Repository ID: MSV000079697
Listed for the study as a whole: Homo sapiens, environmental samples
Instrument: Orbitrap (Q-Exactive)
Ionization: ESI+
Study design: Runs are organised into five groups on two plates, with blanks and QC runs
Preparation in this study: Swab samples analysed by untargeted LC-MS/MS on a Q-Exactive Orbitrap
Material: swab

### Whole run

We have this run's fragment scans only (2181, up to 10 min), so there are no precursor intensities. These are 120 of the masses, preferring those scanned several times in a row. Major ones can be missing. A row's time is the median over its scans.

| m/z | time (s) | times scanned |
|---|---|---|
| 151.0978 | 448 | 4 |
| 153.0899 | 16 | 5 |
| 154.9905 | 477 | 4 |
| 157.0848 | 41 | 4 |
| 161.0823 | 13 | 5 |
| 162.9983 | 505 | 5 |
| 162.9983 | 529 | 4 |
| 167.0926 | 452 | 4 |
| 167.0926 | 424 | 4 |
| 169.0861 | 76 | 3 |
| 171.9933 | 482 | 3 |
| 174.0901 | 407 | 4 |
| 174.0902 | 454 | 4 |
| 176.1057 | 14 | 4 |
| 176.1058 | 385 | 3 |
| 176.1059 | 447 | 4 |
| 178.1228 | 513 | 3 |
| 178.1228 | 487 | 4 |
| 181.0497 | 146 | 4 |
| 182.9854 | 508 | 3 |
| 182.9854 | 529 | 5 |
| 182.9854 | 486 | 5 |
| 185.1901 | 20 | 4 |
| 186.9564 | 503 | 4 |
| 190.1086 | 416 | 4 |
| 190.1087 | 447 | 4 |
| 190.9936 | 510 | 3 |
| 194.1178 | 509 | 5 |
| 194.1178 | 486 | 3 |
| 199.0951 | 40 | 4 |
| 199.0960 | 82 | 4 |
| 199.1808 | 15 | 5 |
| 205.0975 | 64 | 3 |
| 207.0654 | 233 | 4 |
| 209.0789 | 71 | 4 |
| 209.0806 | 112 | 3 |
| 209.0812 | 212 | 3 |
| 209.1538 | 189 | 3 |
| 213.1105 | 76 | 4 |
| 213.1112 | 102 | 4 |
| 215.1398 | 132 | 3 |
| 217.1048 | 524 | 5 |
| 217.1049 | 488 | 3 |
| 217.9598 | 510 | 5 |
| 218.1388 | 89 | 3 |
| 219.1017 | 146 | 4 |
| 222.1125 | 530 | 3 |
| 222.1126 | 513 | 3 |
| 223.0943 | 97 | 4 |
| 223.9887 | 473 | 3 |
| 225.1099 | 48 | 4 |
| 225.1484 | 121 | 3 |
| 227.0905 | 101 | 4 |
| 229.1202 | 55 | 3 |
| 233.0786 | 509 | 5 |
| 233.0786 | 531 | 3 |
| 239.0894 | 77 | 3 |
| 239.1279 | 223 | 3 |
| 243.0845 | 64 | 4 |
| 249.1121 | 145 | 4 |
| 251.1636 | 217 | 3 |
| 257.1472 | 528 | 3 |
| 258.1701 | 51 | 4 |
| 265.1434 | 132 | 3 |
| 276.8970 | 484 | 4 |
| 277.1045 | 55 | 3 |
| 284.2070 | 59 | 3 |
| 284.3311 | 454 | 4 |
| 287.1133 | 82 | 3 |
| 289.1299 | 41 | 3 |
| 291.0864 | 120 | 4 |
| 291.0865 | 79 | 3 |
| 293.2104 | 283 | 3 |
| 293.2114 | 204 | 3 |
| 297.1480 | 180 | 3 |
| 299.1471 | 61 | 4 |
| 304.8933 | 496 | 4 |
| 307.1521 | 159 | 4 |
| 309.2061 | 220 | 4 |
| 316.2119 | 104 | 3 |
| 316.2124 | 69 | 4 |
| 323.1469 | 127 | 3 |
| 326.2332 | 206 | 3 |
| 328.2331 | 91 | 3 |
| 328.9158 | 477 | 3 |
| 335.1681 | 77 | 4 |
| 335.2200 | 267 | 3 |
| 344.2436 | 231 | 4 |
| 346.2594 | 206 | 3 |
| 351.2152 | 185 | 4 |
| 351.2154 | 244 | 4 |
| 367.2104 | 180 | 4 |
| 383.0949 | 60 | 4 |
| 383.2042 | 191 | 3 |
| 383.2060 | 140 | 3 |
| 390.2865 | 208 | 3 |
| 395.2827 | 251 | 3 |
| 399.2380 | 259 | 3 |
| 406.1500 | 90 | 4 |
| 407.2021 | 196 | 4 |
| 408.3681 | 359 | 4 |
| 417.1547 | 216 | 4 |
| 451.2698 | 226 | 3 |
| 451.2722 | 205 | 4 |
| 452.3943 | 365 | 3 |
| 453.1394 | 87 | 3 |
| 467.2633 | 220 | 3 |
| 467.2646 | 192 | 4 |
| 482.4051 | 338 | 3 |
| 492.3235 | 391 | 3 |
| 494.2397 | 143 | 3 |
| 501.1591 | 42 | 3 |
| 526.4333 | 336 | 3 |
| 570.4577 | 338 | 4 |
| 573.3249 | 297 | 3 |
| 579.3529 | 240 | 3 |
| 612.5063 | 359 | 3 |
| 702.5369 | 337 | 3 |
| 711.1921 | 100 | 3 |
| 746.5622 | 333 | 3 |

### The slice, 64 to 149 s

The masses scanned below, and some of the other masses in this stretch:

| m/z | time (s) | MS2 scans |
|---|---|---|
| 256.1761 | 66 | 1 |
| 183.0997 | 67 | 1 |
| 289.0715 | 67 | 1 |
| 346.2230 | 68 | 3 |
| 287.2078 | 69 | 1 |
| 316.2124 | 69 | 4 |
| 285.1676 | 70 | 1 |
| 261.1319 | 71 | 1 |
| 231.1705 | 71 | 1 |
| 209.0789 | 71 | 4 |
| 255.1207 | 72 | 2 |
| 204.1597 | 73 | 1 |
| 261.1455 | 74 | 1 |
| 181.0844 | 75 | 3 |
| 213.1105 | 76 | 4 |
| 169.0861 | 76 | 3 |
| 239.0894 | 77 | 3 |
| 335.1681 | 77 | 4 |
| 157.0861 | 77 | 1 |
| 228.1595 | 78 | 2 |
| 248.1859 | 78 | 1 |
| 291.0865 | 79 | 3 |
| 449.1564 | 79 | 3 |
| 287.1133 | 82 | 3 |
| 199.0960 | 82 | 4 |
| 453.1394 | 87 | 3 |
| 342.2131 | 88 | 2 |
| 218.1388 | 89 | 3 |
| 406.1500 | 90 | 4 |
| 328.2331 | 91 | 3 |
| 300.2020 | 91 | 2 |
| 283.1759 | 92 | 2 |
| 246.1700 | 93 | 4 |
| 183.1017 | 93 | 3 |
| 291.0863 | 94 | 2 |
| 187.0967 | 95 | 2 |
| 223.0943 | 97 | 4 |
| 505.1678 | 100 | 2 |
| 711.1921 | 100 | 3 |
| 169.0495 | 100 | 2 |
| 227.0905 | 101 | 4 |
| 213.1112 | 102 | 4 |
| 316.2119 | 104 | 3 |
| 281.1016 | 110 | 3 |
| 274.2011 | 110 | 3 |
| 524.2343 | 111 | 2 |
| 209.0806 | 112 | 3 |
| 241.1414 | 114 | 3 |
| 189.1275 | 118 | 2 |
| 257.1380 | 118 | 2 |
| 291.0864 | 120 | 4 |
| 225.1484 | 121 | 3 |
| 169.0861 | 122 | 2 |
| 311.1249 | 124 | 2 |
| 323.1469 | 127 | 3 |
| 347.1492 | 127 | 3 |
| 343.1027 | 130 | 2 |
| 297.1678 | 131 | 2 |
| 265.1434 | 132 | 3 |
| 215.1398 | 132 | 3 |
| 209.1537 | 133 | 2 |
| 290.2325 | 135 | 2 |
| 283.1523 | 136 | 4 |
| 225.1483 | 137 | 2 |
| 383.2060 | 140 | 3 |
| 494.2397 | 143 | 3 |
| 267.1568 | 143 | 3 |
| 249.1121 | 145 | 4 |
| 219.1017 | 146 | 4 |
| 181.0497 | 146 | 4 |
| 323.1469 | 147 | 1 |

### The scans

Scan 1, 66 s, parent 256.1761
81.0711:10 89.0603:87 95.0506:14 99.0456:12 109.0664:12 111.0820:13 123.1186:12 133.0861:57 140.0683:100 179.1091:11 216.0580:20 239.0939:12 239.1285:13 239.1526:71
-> Best ion formula, uncertain: C10H26NO6+. Another ion of the same compound would help confirm this.

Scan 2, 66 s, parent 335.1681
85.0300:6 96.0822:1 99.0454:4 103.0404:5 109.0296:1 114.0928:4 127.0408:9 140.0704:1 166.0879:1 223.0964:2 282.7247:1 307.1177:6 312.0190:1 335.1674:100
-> Ion formula C13H28NaO8+; adduct and structure open. Another ion of the same compound would help confirm this.

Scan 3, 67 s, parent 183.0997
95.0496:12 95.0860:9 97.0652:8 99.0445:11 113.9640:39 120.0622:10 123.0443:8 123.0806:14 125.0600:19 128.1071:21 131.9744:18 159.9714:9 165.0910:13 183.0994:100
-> Small ions: 125.0600 C7H9O2+, 123.0443 C7H7O2+.

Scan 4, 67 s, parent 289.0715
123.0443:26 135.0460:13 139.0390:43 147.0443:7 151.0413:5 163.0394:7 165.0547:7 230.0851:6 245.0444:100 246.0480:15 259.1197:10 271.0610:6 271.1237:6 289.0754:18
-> Best ion formula, uncertain: C15H13O6+. This scan alone may not settle the call.
Annotated peaks:
  123.0443: C7H7O2+
  139.0390: C7H7O3+
  147.0443: C9H7O2+
  163.0394: C9H7O3+
  165.0547: C9H9O3+
  245.0444: C13H9O5+ (loss of C2H4O)
  271.0610: C15H11O5+ (loss of H2O)
Candidates for C15H12O6 [M+H]+, with the chance of each:
  2-(3,4-dihydroxyphenyl)-2H-chromene-3,5,7-triol, OC1=Cc2c(O)cc(O)cc2OC1c1ccc(O)c(O)c1 0.08
  Oc1ccc2c(c1)OC1c3c(O)cc(O)cc3OC2C1O 0.04
  2-(2,6-dihydroxyphenyl)-5,7-dihydroxy-4H-chromen-3-one, O=C1Cc2c(O)cc(O)cc2OC1c1c(O)cccc1O 0.03
  none of these 0.85

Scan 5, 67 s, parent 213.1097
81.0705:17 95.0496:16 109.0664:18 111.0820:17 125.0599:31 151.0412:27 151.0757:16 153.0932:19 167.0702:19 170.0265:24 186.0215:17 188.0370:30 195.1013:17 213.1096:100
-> Best ion formula, uncertain: C9H18NaO4+. Much of the strong signal is not assigned to this ion.

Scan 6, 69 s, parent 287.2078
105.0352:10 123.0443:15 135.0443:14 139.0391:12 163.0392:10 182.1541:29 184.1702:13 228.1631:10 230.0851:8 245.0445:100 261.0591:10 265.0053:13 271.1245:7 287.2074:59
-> No annotation.

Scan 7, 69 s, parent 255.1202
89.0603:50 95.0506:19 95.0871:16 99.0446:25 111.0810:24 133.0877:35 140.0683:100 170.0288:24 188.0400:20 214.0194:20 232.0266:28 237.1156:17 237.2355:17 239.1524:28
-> Small ions: 111.0810 C7H11O+, 99.0446 C5H7O2+, 89.0603 C4H9O2+. Possible markers: 89.0603 (polyethylene glycol unit).

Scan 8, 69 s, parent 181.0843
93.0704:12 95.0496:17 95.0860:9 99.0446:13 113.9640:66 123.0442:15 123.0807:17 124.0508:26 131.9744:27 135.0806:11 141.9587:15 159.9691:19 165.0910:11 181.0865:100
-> Small ions: 135.0806 C9H11O+, 124.0508 C5H6N3O+, 123.0442 C7H7O2+, 99.0446 C5H7O2+, 95.0860 C7H11+.

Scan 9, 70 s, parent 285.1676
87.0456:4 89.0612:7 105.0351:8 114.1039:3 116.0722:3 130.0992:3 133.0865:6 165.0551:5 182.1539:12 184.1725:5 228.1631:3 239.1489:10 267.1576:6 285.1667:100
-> Precursor loses H2O to 267.1576. Small ions: 133.0865 C6H13O3+. Possible markers: 133.0865 (polyethylene glycol unit).

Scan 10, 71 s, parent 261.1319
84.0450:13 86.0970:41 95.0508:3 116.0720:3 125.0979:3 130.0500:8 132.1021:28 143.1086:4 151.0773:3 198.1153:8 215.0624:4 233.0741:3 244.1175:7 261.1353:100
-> Small ions: 132.1021 C6H14NO2+, 86.0970 C5H12N+, 84.0450 C4H6NO+. Possible markers: 86.0970 (leucine or isoleucine immonium), 84.0450 (glutamate or glutamine fragment).

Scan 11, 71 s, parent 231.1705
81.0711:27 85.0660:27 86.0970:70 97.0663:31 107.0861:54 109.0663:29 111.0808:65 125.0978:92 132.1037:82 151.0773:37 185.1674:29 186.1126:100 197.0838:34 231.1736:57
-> Ion formula C11H23N2O3+; adduct and structure open. This scan alone may not settle the call.

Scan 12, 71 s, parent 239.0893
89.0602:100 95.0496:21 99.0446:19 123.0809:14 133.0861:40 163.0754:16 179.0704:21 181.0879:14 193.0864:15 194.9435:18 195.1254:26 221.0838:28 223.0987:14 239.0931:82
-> Small ions: 133.0861 C6H13O3+, 99.0446 C5H7O2+, 95.0496 C6H7O+, 89.0602 C4H9O2+. Possible markers: 133.0861 (polyethylene glycol unit), 89.0602 (polyethylene glycol unit).

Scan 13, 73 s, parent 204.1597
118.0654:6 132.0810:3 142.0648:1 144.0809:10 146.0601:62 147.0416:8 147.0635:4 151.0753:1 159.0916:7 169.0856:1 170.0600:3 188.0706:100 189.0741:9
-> Best ion formula, uncertain: C10H22NO3+. This scan alone may not settle the call. Much of the strong signal is not assigned to this ion.

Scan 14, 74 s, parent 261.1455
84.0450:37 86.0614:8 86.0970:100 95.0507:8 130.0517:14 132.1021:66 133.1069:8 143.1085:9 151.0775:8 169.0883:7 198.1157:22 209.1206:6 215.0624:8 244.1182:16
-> Tentatively gamma-Glutamylleucine, CC(C)CC(NC(=O)CCC(N)C(=O)O)C(=O)O or a related isomer (C11H20N2O5, [M+H]+). This scan alone may not settle the call.
Annotated peaks:
  84.0450: C4H6NO+
  86.0970: C5H12N+
  132.1021: C6H14NO2+
  244.1182: C11H18NO5+ (loss of NH3)
Candidates for C11H20N2O5 [M+H]+, with the chance of each:
  gamma-Glutamylleucine, CC(C)CC(NC(=O)CCC(N)C(=O)O)C(=O)O 0.18
  gamma-Glu-Ile, CCC(C)C(NC(=O)CCC(N)C(=O)O)C(=O)O 0.06
  none of these 0.76

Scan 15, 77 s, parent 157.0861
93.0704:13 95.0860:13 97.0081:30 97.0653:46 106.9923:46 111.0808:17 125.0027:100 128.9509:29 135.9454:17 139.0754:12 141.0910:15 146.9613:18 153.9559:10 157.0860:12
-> Ion C8H13O3+, likely [M+H]+ of C8H12O3; structure open. Much of the strong signal is not assigned to this ion.

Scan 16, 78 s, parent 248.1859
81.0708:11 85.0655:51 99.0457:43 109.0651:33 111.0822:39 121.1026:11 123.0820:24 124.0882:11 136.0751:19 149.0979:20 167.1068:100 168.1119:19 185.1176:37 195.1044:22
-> Ion C12H26NO4+, likely [M+NH4]+ of C12H22O4; structure open.
Annotated peaks:
  81.0708: C6H9+
  85.0655: C5H9O+
  109.0651: C7H9O+
  167.1068: C10H15O2+
  185.1176: C10H17O3+

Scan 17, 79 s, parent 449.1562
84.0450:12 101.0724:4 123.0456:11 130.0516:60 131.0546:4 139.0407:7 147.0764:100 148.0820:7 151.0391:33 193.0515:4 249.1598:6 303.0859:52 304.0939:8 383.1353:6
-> Ion C21H25N2O9+, likely [M+H]+ of C21H24N2O9; structure open.
Annotated peaks:
  84.0450: C4H6NO+
  147.0764: C5H11N2O3+
  151.0391: C8H7O3+
  249.1598: C14H21N2O2+
  303.0859: C16H15O6+
  383.1353: C18H23O9+ (loss of C3H2N2)
Candidates for C21H24N2O9 [M+H]+, with the chance of each:
  NC(=O)CCC(NCc1c(O)cc(O)c2c1OC(c1ccc(O)c(O)c1)C(O)C2)C(=O)O (in silico) 0.15
  none of these 0.85

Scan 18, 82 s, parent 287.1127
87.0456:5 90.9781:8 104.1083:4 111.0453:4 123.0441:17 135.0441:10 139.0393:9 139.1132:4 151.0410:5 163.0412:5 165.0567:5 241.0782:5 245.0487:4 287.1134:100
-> Best ion formula, uncertain: C13H19O7+. This scan alone may not settle the call.

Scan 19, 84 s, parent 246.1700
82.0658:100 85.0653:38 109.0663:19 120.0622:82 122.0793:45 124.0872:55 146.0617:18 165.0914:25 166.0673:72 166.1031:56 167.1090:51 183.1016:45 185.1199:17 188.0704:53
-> Best ion formula, uncertain: C12H24NO4+. Much of the strong signal is not assigned to this ion.

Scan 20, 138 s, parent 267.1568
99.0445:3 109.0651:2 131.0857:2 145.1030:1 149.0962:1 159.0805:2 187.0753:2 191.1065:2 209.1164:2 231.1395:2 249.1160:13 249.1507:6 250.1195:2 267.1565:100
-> Best ion formula, uncertain: C13H24NaO4+. The call may need more than this one scan.

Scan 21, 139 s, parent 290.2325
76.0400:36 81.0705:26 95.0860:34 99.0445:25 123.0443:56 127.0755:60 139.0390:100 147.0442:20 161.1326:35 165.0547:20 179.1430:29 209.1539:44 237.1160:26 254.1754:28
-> Ion C15H32NO4+, likely [M+H]+ of C15H31NO4; structure open. This scan alone may not settle the call.
Annotated peaks:
  76.0400: C2H6NO2+
  81.0705: C6H9+
  95.0860: C7H11+
  99.0445: C5H7O2+
  123.0443: C7H7O2+
  127.0755: C7H11O2+
  161.1326: C12H17+
  179.1430: C12H19O+
  209.1539: C13H21O2+

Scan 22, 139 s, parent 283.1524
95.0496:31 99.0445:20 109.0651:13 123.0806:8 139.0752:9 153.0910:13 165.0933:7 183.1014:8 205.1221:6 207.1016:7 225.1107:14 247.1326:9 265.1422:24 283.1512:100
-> Ion C13H24NaO5+, likely [M+Na]+ of C13H24O5; structure open. This scan alone may not settle the call.
Annotated peaks:
  95.0496: C6H7O+
  99.0445: C5H7O2+
  109.0651: C7H9O+
  139.0752: C8H11O2+
  153.0910: C9H13O2+
  183.1014: C10H15O3+
  205.1221: C13H17O2+
  225.1107: C10H18NaO4+ (loss of C3H6O)
  265.1422: C13H22NaO4+ (loss of H2O)
  283.1512: precursor

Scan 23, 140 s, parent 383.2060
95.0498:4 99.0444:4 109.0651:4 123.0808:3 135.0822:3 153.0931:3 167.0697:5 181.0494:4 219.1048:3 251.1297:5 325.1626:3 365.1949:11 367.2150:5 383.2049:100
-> Best ion formula, uncertain: C18H32NaO7+. This scan alone may not settle the call.

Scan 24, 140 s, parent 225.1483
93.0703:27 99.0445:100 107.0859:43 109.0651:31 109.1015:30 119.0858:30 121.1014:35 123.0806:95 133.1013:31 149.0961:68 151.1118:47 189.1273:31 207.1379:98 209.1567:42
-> Ion C13H21O3+, likely [M+H]+ of C13H20O3; structure open.
Annotated peaks:
  93.0703: C7H9+
  99.0445: C5H7O2+
  107.0859: C8H11+
  109.0651: C7H9O+
  109.1015: C8H13+
  119.0858: C9H11+
  121.1014: C9H13+
  133.1013: C10H13+ (loss of C3H8O3)
  149.0961: C10H13O+ (loss of C3H8O2)
  151.1118: C10H15O+ (loss of C3H6O2)
  189.1273: C13H17O+ (loss of 2 H2O)
  207.1379: C13H19O2+ (loss of H2O)

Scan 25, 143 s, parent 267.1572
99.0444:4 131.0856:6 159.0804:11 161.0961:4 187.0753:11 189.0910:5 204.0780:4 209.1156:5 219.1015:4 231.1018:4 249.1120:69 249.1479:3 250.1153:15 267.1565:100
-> Best ion formula, uncertain: C13H24NaO4+. This scan alone may not settle the call.

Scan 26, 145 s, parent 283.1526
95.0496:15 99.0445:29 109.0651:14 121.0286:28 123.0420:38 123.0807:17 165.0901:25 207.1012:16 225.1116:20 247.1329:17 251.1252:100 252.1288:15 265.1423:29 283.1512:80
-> Best ion formula, uncertain: C13H24NaO5+. This scan alone may not settle the call.
Annotated peaks:
  95.0496: C6H7O+
  99.0445: C5H7O2+
  109.0651: C7H9O+
  121.0286: C7H5O2+
  123.0420: C5H8NaO2+
  251.1252: C12H20NaO4+ (loss of CH4O)
  265.1423: C13H22NaO4+ (loss of H2O)
  283.1512: precursor

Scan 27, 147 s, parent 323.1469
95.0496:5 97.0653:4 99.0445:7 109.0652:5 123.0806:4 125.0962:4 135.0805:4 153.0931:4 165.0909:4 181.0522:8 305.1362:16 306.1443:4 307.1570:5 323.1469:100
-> Ion C15H24NaO6+, likely [M+Na]+ of C15H24O6; structure open. This scan alone may not settle the call.
Annotated peaks:
  95.0496: C6H7O+
  97.0653: C6H9O+
  99.0445: C5H7O2+
  109.0652: C7H9O+
  135.0805: C9H11O+
  165.0909: C10H13O2+
  305.1362: C15H22NaO5+ (loss of H2O)
  306.1443: C15H23NaO5+•
  323.1469: precursor

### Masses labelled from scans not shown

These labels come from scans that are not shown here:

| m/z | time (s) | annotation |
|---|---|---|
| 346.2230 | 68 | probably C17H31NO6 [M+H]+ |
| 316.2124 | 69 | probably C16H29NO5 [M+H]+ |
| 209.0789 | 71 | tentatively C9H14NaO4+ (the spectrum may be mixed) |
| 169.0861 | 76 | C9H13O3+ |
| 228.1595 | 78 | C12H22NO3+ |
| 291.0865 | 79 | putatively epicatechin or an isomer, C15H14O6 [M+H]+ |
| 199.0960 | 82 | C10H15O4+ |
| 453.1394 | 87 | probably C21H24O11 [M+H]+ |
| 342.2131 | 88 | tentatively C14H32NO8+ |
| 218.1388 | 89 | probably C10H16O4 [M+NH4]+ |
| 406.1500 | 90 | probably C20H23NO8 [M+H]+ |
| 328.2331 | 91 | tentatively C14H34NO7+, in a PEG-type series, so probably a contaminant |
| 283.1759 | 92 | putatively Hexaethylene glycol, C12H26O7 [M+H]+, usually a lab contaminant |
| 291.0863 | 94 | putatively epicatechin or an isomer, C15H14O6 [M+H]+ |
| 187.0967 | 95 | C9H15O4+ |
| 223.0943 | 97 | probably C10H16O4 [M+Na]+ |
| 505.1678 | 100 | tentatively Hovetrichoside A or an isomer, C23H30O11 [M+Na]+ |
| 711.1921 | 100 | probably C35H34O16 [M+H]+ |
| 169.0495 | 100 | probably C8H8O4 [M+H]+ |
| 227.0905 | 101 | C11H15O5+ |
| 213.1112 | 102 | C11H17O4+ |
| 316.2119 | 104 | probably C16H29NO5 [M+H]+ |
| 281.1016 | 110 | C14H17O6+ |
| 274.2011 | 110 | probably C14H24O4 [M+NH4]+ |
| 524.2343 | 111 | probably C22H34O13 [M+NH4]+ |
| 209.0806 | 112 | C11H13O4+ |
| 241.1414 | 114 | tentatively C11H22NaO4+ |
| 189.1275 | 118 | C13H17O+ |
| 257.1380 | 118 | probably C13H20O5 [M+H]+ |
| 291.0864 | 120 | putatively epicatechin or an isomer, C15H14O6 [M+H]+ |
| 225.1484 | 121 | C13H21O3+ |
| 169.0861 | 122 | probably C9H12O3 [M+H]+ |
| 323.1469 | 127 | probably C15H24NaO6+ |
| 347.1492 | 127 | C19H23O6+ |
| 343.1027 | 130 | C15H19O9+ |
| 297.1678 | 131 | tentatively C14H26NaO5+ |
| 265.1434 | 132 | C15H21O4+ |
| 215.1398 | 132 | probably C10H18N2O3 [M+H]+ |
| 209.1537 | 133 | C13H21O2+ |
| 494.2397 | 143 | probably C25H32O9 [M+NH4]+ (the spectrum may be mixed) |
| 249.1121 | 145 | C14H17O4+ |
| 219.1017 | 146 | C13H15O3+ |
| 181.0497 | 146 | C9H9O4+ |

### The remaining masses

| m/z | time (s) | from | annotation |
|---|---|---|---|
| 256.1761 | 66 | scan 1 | tentatively C10H26NO6+ |
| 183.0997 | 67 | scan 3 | unassigned |
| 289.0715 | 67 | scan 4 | tentatively C15H13O6+ |
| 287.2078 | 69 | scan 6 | unassigned |
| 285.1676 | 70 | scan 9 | unassigned |
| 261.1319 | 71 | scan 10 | unassigned |
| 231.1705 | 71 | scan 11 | probably C11H23N2O3+ |
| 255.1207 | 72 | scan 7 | unassigned |
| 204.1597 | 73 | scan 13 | tentatively C10H22NO3+ (the spectrum may be mixed) |
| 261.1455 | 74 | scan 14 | tentatively gamma-Glutamylleucine or an isomer, C11H20N2O5 [M+H]+ |
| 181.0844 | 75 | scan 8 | unassigned |
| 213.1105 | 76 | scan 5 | tentatively C9H18NaO4+ (the spectrum may be mixed) |
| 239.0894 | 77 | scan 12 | unassigned |
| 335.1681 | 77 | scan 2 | probably C13H28NaO8+ |
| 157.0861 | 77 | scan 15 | probably C8H12O3 [M+H]+ (the spectrum may be mixed) |
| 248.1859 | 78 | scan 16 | probably C12H22O4 [M+NH4]+ |
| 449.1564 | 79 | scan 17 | probably C21H24N2O9 [M+H]+ |
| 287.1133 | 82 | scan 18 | tentatively C13H19O7+ |
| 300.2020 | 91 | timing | probably [M+NH4]+ of the molecule that gives 283.1759 (putatively Hexaethylene glycol), usually a lab contaminant |
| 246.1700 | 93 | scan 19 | tentatively C12H24NO4+ (the spectrum may be mixed) |
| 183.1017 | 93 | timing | probably [M+H-H2O]+ of the molecule that gives 218.1388 (C10H16O4) |
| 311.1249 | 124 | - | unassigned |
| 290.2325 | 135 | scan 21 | probably C15H31NO4 [M+H]+ |
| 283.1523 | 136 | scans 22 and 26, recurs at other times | probably C13H24O5 [M+Na]+ (perhaps background, or a peak's tail) |
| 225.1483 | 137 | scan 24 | probably C13H20O3 [M+H]+ |
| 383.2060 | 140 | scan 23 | tentatively C18H32NaO7+ |
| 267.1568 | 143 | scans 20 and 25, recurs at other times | tentatively C13H24NaO4+ (perhaps background, or a peak's tail) |
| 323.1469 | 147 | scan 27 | probably C15H24O6 [M+Na]+ |

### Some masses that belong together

- At 89 s, 2 masses probably come from one molecule, C10H16O4: 218.1388 [M+NH4]+ and 183.1017 [M+H-H2O]+.
- At 92 s, 2 masses probably come from one molecule, putatively Hexaethylene glycol (C12H26O7), usually a lab contaminant: 283.1759 [M+H]+ and 300.2020 [M+NH4]+.